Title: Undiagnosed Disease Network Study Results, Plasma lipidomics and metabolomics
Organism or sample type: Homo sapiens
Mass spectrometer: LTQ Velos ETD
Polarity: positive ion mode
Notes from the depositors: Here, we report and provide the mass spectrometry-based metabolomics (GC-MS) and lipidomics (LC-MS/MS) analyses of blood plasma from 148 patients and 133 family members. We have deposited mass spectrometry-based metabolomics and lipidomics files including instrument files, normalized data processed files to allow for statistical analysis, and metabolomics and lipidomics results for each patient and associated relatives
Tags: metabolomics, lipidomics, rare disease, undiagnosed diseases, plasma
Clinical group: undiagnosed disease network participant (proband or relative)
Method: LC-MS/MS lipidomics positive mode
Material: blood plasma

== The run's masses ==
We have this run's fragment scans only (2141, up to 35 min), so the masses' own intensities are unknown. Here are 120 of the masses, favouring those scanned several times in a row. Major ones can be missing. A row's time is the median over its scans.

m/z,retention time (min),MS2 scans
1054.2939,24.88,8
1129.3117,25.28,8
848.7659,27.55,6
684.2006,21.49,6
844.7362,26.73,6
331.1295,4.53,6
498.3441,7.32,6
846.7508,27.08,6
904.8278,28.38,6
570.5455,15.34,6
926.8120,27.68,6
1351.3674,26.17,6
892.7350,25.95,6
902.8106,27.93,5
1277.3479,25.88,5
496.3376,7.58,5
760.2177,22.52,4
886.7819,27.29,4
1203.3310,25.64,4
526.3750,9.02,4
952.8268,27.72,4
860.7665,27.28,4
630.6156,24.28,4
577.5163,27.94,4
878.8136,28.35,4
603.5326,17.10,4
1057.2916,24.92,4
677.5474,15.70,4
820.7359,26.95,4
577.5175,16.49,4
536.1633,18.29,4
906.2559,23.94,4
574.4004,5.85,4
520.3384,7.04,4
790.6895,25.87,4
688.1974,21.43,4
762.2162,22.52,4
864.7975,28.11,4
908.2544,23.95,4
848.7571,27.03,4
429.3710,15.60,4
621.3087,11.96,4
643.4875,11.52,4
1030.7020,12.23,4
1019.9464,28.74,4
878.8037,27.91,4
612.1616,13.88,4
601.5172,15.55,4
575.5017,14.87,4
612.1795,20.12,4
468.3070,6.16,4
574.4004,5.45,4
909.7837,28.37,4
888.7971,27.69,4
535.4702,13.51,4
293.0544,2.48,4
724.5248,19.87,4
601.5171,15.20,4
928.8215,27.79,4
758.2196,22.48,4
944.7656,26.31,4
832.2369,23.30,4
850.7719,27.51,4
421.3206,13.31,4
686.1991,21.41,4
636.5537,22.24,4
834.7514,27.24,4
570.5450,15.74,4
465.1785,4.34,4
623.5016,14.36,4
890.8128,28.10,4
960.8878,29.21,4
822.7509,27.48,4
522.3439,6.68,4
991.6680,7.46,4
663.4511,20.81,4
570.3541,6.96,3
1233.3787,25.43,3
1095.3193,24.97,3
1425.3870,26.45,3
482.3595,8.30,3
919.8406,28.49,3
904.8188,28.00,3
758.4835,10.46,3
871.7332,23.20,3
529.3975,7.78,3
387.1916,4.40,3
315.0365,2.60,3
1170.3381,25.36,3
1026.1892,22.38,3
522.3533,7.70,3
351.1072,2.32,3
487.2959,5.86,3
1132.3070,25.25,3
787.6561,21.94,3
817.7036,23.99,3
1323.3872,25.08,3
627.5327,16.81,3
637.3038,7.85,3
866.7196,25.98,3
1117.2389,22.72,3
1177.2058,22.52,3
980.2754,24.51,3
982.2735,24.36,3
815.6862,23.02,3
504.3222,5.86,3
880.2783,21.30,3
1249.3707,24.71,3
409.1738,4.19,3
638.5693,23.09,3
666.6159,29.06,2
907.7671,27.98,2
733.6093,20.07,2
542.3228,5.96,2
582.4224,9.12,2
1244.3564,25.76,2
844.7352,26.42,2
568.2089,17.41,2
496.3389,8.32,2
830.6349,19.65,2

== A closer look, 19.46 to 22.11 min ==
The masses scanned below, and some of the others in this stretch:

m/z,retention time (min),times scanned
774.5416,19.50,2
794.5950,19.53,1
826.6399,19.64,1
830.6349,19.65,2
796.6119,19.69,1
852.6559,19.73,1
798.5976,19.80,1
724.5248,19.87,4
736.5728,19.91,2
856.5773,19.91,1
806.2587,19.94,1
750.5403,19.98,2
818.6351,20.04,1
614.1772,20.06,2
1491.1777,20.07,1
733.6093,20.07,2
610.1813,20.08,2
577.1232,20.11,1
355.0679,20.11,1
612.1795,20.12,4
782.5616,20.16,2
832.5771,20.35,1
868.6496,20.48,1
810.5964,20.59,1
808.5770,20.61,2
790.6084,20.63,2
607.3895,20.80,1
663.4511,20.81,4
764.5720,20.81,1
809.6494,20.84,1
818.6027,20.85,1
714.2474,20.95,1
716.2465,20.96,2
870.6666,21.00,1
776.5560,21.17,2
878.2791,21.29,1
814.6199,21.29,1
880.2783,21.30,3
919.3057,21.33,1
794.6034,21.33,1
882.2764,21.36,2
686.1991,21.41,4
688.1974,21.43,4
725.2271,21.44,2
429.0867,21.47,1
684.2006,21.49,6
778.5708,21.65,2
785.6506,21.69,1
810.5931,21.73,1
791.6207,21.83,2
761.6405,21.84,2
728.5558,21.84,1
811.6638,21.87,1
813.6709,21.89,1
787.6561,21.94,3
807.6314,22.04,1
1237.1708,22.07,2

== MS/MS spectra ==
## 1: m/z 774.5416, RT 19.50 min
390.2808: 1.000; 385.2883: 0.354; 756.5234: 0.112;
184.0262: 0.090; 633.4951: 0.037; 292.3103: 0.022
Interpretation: The ion is C45H77NO7P+. This scan alone may not settle the call.

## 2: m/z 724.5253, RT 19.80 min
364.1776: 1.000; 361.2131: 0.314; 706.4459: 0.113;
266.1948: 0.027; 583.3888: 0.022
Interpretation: A weak lead: PE 36:3, C41H76NO8P, [M+H-H2O]+.
Assigned peaks: m/z 361.2131 C18H34O5P+; m/z 364.1776 C20H29O4P+•

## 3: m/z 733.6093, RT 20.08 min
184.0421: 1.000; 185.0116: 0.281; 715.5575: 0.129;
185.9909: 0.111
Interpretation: Ion formula probably C41H84N2O6P+. The selected precursor is its M+2 isotope peak.

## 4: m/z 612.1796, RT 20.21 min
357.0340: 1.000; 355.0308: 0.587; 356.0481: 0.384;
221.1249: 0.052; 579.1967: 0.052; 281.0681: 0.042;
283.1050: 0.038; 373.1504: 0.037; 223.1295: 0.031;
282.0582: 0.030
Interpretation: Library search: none. Tentative formulas, best first: C29H30N3O12+, score 0.31.

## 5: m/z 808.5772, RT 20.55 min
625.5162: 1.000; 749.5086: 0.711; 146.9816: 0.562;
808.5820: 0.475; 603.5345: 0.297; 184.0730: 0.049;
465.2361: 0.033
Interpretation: Ion formula probably C44H84NNaO8P+. Likely class: Glycerophospholipids.
Assigned peaks: m/z 146.9816 C2H5NaO4P+; m/z 603.5345 C39H71O4+; m/z 749.5086 C41H75NaO8P+ (C3H9N lost); m/z 808.5820 C44H84NNaO8P+ precursor

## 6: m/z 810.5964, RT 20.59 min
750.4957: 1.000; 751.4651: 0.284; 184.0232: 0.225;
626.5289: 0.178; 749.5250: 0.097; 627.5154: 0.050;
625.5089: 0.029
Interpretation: Ion formula probably C46H85NO8P+. This scan alone may not settle the call. Some main peaks are unassigned, so the spectrum may be mixed.

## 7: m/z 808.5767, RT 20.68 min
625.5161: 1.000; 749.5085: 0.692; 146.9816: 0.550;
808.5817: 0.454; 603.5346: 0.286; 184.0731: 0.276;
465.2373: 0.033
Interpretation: Ion formula probably C44H84NNaO8P+. Likely class: Glycerophospholipids.
Assigned peaks: m/z 146.9816 C2H5NaO4P+; m/z 603.5346 C39H71O4+; m/z 749.5085 C41H75NaO8P+ (C3H9N lost); m/z 808.5817 C44H84NNaO8P+ precursor

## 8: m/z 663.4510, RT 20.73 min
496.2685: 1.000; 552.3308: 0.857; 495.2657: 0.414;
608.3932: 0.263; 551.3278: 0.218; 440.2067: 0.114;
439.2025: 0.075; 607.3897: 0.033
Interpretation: [M+H]+ of C42H63O4P, probably Tris(2,4-di-tert-butylphenyl)phosphate, CC(C)(C)c1ccc(OP(=O)(Oc2ccc(C(C)(C)C)cc2C(C)(C)C)Oc2ccc(C(C)(C)C)cc2C(C)(C)C)c(C(C)(C)C)c1.

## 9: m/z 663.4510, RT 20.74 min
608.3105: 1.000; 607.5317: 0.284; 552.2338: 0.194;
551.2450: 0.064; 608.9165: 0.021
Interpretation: The ion is C42H64O4P+. This scan alone may not settle the call. Some main peaks are unassigned, so the spectrum may be mixed.

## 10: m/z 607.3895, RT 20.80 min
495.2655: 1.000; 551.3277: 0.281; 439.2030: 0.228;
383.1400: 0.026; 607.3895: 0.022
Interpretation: Likely formula C38H55O4P ([M+H]+, ion C38H56O4P+). Likely class: Organic phosphoric acids and derivatives.
Candidates for C38H55O4P [M+H]+, with the chance of each: CC(C)(C)c1ccc(OP(=O)(Oc2ccc(C(C)(C)C)cc2C(C)(C)C)Oc2ccc(C(C)(C)C)cc2C(C)(C)C)cc1 (in silico) (16%); (2-tert-butylphenyl) bis(2,4-ditert-butylphenyl) phosphate, CC(C)(C)c1ccc(OP(=O)(Oc2ccccc2C(C)(C)C)Oc2ccc(C(C)(C)C)cc2C(C)(C)C)c(C(C)(C)C)c1 (4%); not listed (80%)
Assigned peaks: m/z 439.2030 C26H32O4P+; m/z 495.2655 C30H40O4P+; m/z 551.3277 C34H48O4P+ (C4H8 lost); m/z 607.3895 C38H56O4P+ precursor

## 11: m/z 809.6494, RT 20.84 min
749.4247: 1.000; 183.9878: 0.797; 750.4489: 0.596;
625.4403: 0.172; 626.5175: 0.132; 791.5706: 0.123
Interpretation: Ion formula probably C47H90N2O6P+. This scan alone may not settle the call. Some main peaks are unassigned, so the spectrum may be mixed.

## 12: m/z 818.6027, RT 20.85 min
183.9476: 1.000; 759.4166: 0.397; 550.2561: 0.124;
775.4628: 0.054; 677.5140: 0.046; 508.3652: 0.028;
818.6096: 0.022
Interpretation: Ion formula probably C48H85NO7P+. This scan alone may not settle the call. Some main peaks are unassigned, so the spectrum may be mixed.

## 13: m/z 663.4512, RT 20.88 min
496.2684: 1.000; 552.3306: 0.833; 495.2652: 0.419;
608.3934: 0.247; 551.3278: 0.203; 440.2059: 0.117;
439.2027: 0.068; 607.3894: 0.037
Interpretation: [M+H]+ of C42H63O4P, probably Tris(2,4-di-tert-butylphenyl)phosphate, CC(C)(C)c1ccc(OP(=O)(Oc2ccc(C(C)(C)C)cc2C(C)(C)C)Oc2ccc(C(C)(C)C)cc2C(C)(C)C)c(C(C)(C)C)c1. Some main peaks are unassigned, so the spectrum may be mixed.

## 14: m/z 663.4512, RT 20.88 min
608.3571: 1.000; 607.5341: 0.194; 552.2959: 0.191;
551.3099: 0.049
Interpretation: The ion is C42H64O4P+. This scan alone may not settle the call. Some main peaks are unassigned, so the spectrum may be mixed.

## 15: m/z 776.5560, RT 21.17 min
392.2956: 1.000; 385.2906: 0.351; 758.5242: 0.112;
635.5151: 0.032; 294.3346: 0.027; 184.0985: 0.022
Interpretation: The ion is C45H79NO7P+. Likely class: Glycerophospholipids. This scan alone may not settle the call.
Assigned peaks: m/z 392.2956 C27H38NO+; m/z 758.5242 C45H75O7P+•

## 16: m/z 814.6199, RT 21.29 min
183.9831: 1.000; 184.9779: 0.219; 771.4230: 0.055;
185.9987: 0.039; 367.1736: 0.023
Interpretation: Ion formula probably C46H87NO8P+. The selected precursor is its M+2 isotope peak.

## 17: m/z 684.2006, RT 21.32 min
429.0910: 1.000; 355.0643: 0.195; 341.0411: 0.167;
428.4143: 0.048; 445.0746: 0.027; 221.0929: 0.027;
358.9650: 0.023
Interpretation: Likely siloxane background ion. This scan alone may not settle the call.

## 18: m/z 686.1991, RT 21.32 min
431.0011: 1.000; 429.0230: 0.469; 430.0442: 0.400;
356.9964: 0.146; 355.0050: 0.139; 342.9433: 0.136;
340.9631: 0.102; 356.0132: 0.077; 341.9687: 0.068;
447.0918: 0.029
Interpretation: Likely siloxane background ion. This scan alone may not settle the call.

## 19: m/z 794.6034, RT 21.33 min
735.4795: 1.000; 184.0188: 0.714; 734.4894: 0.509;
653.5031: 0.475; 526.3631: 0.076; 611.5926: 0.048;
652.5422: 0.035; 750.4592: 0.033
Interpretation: Ion formula probably C46H85NO7P+. This scan alone may not settle the call. Some main peaks are unassigned, so the spectrum may be mixed.

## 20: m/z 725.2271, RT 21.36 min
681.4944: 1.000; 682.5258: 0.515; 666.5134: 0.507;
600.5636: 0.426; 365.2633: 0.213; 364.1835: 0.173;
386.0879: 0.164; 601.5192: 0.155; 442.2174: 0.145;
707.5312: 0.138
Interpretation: Ion formula probably C33H41O18+. This scan alone may not settle the call. Some main peaks are unassigned, so the spectrum may be mixed.

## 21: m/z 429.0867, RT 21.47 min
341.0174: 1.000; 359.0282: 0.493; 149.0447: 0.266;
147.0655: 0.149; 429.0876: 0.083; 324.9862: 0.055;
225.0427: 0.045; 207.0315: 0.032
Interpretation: Likely siloxane background ion.

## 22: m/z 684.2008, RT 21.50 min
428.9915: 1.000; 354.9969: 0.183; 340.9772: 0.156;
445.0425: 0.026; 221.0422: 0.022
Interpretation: Likely siloxane background ion. This scan alone may not settle the call.

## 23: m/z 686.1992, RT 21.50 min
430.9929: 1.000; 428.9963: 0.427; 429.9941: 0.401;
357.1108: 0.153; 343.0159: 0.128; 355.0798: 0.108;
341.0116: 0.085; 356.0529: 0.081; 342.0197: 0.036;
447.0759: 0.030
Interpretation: Likely siloxane background ion. This scan alone may not settle the call.

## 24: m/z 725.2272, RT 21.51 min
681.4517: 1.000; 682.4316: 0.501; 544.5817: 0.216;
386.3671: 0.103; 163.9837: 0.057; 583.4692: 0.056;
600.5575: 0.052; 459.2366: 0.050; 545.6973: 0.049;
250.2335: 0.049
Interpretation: Ion formula probably C33H41O18+. This scan alone may not settle the call. Some main peaks are unassigned, so the spectrum may be mixed.

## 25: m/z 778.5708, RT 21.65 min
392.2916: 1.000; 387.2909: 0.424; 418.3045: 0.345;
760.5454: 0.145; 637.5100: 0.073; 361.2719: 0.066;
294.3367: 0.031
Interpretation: Ion formula probably C45H81NO7P+. This scan alone may not settle the call.
Assigned peaks: m/z 361.2719 C23H37O3+; m/z 392.2916 C20H43NO4P+

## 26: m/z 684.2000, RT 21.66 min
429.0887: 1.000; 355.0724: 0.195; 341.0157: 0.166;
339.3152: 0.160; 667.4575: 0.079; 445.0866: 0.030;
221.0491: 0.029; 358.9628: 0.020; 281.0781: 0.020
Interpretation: Likely siloxane background ion. This scan alone may not settle the call.

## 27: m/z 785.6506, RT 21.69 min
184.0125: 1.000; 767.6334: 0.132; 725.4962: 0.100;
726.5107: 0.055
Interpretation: A weak lead: SM 40:2;O2, C45H89N2O6P, [M+H]+.

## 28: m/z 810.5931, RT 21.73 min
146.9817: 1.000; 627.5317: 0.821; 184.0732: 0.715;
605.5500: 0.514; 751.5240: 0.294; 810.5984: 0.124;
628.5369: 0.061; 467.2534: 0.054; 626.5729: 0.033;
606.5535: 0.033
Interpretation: Ion formula probably C46H85NO8P+. This scan alone may not settle the call.
Assigned peaks: m/z 184.0732 C5H15NO4P+; m/z 467.2534 C25H40O6P+; m/z 605.5500 C39H73O4+; m/z 627.5317 C41H71O4+; m/z 751.5240 C43H76O8P+ (C3H9N lost); m/z 810.5984 C46H85NO8P+ precursor

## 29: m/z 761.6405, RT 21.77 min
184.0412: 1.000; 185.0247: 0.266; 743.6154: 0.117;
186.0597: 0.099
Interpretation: Ion formula probably C43H88N2O6P+. The selected precursor is its M+2 isotope peak.

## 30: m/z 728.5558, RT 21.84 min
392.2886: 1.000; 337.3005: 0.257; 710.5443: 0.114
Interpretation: Ion formula probably C41H79NO7P+.

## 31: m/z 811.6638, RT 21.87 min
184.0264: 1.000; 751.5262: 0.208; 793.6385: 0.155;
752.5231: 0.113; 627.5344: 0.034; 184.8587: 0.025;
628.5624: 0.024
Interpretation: Ion formula probably C47H92N2O6P+.

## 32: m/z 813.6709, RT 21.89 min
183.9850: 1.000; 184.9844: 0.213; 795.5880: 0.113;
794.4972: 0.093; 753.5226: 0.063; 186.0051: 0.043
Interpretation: Ion formula probably C47H92N2O6P+. The selected precursor is its M+2 isotope peak.

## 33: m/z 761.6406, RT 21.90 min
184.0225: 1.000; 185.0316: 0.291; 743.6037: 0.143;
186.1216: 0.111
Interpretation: Ion formula probably C43H88N2O6P+. The selected precursor is its M+2 isotope peak.

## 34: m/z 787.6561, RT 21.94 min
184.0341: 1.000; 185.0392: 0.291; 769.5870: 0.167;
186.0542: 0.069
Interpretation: Ion formula probably C45H90N2O6P+. The selected precursor is its M+2 isotope peak.

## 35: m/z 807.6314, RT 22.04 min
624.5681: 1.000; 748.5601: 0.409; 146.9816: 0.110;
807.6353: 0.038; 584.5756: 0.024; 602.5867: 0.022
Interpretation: A weak lead: SM 40:2;O2, C45H89N2O6P, [M+Na]+.
Assigned peaks: m/z 146.9816 C2H5NaO4P+; m/z 748.5601 C42H80NNaO6P+ (C3H9N lost); m/z 807.6353 C45H89N2NaO6P+ precursor

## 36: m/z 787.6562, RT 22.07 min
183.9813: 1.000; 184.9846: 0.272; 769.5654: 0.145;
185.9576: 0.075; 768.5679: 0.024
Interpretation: Ion formula probably C45H90N2O6P+. The selected precursor is its M+2 isotope peak.

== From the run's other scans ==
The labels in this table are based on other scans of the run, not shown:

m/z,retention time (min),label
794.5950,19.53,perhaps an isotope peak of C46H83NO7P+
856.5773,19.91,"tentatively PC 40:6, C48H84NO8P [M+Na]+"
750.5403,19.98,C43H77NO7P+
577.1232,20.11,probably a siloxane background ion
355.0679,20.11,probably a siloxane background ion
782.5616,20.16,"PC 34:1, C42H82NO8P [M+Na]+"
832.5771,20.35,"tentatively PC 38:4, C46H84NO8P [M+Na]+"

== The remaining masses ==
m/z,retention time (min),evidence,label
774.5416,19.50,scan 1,probably C45H77NO7P+
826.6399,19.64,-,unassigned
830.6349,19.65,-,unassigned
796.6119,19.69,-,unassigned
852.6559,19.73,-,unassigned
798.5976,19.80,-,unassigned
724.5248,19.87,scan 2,"tentatively PE 36:3, C41H76NO8P [M+H-H2O]+"
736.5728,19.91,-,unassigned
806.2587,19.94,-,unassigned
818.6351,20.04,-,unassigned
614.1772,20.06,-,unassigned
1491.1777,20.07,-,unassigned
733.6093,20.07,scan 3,perhaps an isotope peak of C41H84N2O6P+
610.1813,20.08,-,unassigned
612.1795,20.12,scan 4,unassigned
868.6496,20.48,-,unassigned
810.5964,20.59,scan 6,tentatively C46H85NO8P+ (the spectrum may be mixed)
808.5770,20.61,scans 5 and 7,tentatively C44H84NNaO8P+
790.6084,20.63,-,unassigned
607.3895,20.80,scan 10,probably C38H55O4P [M+H]+
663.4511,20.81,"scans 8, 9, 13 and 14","likely Tris(2,4-di-tert-butylphenyl)phosphate, C42H63O4P [M+H]+, usually a lab contaminant"
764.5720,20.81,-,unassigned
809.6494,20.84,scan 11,tentatively C47H90N2O6P+ (the spectrum may be mixed)
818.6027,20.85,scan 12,tentatively C48H85NO7P+ (the spectrum may be mixed)
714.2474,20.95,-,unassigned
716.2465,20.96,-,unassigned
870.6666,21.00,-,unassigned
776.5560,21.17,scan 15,probably C45H79NO7P+
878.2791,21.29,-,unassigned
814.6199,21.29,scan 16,perhaps an isotope peak of C46H87NO8P+
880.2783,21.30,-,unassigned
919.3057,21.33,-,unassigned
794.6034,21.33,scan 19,tentatively C46H85NO7P+ (the spectrum may be mixed)
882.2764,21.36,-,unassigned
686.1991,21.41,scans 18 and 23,probably a siloxane background ion
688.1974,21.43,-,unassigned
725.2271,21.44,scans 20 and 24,tentatively C33H41O18+ (the spectrum may be mixed)
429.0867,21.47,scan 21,probably a siloxane background ion
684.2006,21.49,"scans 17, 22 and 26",probably a siloxane background ion
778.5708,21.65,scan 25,tentatively C45H81NO7P+
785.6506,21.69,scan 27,"tentatively SM 40:2;O2, C45H89N2O6P [M+H]+"
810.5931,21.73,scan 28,tentatively C46H85NO8P+
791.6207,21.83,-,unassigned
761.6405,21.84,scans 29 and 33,perhaps an isotope peak of C43H88N2O6P+
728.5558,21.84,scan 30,tentatively C41H79NO7P+
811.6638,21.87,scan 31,tentatively C47H92N2O6P+
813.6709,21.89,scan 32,perhaps an isotope peak of C47H92N2O6P+
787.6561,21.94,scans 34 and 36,perhaps an isotope peak of C45H90N2O6P+
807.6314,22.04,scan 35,"tentatively SM 40:2;O2, C45H89N2O6P [M+Na]+"
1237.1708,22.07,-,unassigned